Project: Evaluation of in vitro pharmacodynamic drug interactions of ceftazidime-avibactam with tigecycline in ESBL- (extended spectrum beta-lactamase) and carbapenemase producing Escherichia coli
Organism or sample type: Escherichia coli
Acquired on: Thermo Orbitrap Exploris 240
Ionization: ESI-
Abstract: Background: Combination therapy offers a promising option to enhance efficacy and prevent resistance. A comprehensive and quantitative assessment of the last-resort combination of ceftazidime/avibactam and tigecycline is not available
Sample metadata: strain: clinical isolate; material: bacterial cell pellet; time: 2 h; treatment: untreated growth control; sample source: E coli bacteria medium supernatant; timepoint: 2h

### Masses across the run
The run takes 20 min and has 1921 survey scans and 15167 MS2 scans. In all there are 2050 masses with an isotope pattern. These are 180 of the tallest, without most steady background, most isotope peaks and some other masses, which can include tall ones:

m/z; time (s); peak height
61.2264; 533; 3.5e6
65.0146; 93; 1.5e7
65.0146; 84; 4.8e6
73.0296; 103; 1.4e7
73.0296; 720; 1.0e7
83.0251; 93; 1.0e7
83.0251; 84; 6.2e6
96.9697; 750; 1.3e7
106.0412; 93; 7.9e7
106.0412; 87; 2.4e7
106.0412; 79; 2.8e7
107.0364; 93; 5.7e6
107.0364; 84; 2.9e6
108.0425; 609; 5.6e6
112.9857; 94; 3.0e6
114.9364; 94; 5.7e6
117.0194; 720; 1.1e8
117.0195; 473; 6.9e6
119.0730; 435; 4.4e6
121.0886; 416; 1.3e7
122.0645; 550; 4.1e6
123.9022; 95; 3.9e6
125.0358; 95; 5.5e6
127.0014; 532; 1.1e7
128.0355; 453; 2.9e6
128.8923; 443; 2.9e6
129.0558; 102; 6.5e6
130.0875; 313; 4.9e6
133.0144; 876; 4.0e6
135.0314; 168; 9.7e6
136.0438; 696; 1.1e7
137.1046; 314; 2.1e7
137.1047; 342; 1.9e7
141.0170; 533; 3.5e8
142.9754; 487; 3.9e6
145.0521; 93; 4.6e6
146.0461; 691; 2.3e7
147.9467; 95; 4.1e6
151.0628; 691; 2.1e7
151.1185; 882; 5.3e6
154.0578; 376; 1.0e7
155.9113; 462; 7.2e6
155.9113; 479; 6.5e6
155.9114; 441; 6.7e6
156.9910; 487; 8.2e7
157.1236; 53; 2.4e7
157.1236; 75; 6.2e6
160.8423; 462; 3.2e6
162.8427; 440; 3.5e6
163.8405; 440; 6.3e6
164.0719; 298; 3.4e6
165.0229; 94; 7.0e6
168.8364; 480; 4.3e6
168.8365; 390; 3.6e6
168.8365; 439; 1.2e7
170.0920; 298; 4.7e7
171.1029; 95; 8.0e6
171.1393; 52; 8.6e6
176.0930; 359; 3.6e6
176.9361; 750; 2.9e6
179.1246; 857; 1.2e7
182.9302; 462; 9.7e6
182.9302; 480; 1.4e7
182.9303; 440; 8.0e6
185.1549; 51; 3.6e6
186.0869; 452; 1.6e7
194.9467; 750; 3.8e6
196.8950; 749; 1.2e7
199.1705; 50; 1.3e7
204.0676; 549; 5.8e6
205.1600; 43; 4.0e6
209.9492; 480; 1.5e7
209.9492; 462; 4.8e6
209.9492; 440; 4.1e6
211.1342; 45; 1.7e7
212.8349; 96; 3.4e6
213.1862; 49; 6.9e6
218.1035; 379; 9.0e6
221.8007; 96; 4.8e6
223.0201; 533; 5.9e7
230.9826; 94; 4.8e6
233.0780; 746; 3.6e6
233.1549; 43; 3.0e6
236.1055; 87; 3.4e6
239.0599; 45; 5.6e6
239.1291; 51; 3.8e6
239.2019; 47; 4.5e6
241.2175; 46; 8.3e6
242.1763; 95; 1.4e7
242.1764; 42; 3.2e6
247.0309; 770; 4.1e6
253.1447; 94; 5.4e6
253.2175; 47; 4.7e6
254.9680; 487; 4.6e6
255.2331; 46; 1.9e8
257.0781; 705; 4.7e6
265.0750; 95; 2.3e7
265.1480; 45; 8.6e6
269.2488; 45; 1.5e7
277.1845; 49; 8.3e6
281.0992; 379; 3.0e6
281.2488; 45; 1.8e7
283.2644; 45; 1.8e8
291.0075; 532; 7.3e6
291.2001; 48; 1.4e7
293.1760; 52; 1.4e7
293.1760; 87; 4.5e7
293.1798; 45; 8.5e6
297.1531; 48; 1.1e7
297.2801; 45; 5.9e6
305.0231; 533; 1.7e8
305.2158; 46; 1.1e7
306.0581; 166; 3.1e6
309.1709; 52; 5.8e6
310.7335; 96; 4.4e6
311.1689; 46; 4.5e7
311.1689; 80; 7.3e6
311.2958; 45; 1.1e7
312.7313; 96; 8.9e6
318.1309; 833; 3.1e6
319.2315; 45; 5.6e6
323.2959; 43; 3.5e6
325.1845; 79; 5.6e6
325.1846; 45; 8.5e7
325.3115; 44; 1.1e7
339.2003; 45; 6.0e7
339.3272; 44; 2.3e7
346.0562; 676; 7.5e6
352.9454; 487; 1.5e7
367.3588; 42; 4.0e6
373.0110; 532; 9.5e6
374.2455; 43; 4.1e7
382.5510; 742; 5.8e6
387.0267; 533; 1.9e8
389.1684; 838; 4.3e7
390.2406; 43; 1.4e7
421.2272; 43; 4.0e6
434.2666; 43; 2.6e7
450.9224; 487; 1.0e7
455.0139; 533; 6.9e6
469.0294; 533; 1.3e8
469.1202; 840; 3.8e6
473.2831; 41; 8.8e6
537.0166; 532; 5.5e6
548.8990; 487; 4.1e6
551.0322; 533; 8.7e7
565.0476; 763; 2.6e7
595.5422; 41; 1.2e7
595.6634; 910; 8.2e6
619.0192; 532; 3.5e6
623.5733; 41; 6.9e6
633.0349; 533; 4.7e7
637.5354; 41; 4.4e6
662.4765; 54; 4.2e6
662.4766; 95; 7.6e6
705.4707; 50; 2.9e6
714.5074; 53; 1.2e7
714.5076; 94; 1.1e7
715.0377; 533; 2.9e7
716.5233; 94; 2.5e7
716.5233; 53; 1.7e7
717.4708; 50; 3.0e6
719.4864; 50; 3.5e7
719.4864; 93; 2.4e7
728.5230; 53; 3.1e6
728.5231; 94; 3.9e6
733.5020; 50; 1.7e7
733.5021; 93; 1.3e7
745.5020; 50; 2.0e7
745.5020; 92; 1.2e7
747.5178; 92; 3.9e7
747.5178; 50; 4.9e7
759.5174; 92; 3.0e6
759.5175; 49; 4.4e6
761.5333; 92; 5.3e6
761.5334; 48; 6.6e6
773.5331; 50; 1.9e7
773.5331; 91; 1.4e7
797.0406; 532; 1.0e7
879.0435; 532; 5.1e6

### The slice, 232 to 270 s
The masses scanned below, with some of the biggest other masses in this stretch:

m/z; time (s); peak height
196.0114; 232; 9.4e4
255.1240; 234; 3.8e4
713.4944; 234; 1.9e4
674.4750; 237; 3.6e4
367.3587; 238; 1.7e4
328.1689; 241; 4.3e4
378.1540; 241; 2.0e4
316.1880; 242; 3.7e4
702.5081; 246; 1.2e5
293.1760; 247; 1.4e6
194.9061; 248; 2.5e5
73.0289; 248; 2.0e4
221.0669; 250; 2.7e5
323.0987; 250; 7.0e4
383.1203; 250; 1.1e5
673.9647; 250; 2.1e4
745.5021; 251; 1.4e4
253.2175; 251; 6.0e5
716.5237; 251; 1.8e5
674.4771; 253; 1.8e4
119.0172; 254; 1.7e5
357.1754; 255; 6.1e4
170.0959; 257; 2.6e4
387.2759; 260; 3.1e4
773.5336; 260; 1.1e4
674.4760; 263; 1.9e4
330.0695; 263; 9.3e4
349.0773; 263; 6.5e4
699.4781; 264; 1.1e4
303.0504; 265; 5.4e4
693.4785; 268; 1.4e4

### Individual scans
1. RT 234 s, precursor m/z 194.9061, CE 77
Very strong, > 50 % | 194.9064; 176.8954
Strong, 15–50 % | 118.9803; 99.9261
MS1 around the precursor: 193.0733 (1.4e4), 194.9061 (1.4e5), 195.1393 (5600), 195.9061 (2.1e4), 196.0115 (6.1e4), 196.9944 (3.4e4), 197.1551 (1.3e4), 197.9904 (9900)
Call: Reads as inorganic or metal-containing ion. A better scan would help confirm this. Estimated probability 0.78.

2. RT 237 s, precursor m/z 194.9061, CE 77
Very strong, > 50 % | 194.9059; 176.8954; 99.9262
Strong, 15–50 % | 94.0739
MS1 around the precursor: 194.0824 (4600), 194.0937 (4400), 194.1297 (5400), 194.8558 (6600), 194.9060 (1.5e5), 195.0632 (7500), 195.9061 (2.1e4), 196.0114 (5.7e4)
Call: Reads as inorganic or metal-containing ion. A better scan would help confirm this. Estimated probability 0.78.

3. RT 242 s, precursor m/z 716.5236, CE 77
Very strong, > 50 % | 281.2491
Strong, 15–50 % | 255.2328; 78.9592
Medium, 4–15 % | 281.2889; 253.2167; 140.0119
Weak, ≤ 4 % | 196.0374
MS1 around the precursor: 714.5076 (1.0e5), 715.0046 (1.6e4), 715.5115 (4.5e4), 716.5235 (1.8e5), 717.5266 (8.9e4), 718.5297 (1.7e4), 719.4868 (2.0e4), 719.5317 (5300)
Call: Fragments are those of a phosphatidylethanolamine. Mass fits PE 16:0_18:1, C39H76NO8P, as [M-H]-. Chain lengths come from the fragments; sn-positions and double-bond positions are open.
Peak assignments: 281.2491 C18H33O2-; 255.2328 C16H31O2-; 253.2167 C16H29O2-; 140.0119 C2H7NO4P-; 78.9592 O3P-

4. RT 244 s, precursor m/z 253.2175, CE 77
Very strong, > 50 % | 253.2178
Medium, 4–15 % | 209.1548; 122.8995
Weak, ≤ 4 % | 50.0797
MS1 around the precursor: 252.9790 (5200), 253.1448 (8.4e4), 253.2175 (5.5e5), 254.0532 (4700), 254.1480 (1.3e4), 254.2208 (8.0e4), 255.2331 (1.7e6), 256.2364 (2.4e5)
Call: Ion formula C16H29O2-; adduct and structure open. May be an in-source fragment. Estimated probability 1.00.
Peak assignments: 253.2178 C16H29O2- (precursor); 209.1548 C13H21O2- loss of C3H8

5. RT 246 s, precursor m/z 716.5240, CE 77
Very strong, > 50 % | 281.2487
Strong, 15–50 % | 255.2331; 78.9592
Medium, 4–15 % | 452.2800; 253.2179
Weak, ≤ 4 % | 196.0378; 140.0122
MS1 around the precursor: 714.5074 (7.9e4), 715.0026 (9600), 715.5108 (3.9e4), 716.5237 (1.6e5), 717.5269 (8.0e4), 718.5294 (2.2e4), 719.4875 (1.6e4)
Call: Lipid: PE 16:0_18:1 (C39H76NO8P, [M-H]-).
Peak assignments: 452.2800 C21H43NO7P-; 281.2487 C18H33O2-; 255.2331 C16H31O2-; 253.2179 C16H29O2-; 78.9592 O3P-

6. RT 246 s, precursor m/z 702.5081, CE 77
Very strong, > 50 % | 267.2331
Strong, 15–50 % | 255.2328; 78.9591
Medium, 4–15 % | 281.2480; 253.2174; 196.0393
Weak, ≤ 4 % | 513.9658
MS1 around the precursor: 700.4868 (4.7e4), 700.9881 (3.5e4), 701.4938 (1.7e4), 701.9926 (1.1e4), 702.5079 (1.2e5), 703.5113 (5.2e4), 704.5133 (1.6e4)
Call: phosphatidylethanolamine; PE 16:0_17:1; C38H74NO8P; [M-H]-. Double-bond positions are not determined.
Peak assignments: 281.2480 C18H33O2-; 267.2331 C17H31O2-; 255.2328 C16H31O2-; 253.2174 C16H29O2-; 78.9591 O3P-

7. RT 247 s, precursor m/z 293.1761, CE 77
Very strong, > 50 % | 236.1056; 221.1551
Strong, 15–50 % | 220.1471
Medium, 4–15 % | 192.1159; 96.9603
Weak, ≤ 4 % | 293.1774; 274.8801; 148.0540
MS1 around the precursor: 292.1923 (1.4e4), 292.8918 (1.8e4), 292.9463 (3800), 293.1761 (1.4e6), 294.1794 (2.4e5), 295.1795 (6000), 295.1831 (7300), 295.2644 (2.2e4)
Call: Level 4: C17H25O4-.
Peak assignments: 293.1774 C17H25O4- (precursor); 236.1056 C13H16O4-•; 221.1551 C14H21O2- loss of C3H4O2; 220.1471 C14H20O2-•

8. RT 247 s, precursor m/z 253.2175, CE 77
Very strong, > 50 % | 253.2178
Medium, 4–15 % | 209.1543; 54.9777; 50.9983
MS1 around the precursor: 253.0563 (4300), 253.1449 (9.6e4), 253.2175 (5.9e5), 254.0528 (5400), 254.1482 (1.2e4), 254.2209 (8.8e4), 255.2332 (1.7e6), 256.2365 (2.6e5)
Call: Ion formula C16H29O2-; adduct and structure open. May be an in-source fragment. Estimated probability 0.98.
Peak assignments: 253.2178 C16H29O2- (precursor); 209.1543 C13H21O2- loss of C3H8

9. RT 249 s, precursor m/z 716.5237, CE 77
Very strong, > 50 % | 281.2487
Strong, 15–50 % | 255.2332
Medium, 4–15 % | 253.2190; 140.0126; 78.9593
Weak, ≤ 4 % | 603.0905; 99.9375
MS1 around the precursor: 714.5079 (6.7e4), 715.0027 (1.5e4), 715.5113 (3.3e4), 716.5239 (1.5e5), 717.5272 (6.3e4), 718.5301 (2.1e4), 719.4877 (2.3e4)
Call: PE 16:0_18:1, C39H76NO8P, [M-H]-; phosphatidylethanolamine by its class-specific fragments. Double-bond positions are not determined.
Peak assignments: 281.2487 C18H33O2-; 255.2332 C16H31O2-; 140.0126 C2H7NO4P-; 78.9593 O3P-

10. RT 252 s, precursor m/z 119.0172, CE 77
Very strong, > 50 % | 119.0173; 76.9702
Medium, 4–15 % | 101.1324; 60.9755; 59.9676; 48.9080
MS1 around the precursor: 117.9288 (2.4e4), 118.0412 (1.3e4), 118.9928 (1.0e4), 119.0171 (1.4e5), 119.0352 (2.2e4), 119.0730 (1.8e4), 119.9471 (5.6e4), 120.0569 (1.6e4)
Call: Tentative composition C4H7O2S-. Estimated probability 0.51. Likely class: Sulfonyls.
Peak assignments: 119.0173 C4H7O2S- (precursor); 76.9702 CHO2S- loss of C3H6; 60.9755 CHOS- loss of C3H6O

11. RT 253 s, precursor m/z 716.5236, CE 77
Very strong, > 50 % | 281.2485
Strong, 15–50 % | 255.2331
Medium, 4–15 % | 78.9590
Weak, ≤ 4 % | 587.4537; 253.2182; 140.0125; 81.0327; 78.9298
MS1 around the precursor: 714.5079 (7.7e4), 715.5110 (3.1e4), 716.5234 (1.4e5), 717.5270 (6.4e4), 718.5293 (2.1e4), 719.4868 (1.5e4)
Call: Level 3: PE 16:0_18:1 | C39H76NO8P | [M-H]-. Double-bond positions are not determined.
Peak assignments: 281.2485 C18H33O2-; 255.2331 C16H31O2-; 78.9590 O3P-

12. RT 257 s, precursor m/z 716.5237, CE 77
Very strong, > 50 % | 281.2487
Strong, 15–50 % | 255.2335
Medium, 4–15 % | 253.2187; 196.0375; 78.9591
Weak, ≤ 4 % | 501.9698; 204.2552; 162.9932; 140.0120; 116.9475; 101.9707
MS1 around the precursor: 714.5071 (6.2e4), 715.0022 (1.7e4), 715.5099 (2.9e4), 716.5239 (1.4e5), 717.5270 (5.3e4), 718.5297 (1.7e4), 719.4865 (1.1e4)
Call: Lipid: PE 16:0_18:1 (C39H76NO8P, [M-H]-).
Peak assignments: 281.2487 C18H33O2-; 255.2335 C16H31O2-; 196.0375 C5H11NO5P-; 78.9591 O3P-

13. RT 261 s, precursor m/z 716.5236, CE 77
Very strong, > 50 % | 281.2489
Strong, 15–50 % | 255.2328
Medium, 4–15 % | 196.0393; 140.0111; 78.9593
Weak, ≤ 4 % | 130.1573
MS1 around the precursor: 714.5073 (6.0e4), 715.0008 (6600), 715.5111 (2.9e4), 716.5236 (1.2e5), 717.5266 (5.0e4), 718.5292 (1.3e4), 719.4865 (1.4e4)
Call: PE 16:0_18:1, C39H76NO8P, [M-H]-; phosphatidylethanolamine by its class-specific fragments. Chain lengths come from the fragments; sn-positions and double-bond positions are open.
Peak assignments: 281.2489 C18H33O2-; 255.2328 C16H31O2-; 140.0111 C2H7NO4P-; 78.9593 O3P-

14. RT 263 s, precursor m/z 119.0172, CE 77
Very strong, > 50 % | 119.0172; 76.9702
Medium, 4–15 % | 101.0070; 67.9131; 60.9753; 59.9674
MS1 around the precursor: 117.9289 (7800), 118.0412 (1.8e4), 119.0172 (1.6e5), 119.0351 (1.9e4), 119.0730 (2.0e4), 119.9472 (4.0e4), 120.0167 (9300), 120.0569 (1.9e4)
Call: Tentative composition C4H7O2S-. Estimated probability 0.51. Likely class: Sulfonyls.
Peak assignments: 119.0172 C4H7O2S- (precursor); 101.0070 C4H5OS- loss of H2O; 76.9702 CHO2S- loss of C3H6; 60.9753 CHOS- loss of C3H6O

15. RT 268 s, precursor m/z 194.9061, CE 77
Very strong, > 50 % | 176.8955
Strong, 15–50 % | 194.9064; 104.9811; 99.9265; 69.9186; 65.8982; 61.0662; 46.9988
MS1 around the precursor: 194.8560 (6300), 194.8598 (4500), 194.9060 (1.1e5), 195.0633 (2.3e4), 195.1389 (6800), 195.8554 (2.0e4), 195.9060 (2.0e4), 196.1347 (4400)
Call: Reads as inorganic or metal-containing ion. Estimated probability 0.65.

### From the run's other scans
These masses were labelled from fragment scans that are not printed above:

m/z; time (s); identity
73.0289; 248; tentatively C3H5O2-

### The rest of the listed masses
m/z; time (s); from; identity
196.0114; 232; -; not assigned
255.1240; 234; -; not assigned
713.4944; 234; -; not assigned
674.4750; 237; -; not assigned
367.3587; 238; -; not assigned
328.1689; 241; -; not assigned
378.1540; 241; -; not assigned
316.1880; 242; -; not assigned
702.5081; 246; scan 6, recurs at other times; PE 16:0_17:1, C38H74NO8P [M-H]- (perhaps background, or a peak's tail)
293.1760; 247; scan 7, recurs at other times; C17H25O4- (perhaps background, or a peak's tail)
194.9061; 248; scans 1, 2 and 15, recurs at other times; probably an inorganic or metal-containing ion (perhaps background, or a peak's tail)
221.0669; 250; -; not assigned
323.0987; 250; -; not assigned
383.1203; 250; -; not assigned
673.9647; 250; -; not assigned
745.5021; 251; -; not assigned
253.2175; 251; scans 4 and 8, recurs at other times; C16H29O2- (perhaps background, or a peak's tail)
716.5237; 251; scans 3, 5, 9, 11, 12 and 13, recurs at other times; PE 16:0_18:1, C39H76NO8P [M-H]- (perhaps background, or a peak's tail)
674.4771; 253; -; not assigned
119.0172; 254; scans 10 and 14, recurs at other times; tentatively C4H7O2S- (perhaps background, or a peak's tail)
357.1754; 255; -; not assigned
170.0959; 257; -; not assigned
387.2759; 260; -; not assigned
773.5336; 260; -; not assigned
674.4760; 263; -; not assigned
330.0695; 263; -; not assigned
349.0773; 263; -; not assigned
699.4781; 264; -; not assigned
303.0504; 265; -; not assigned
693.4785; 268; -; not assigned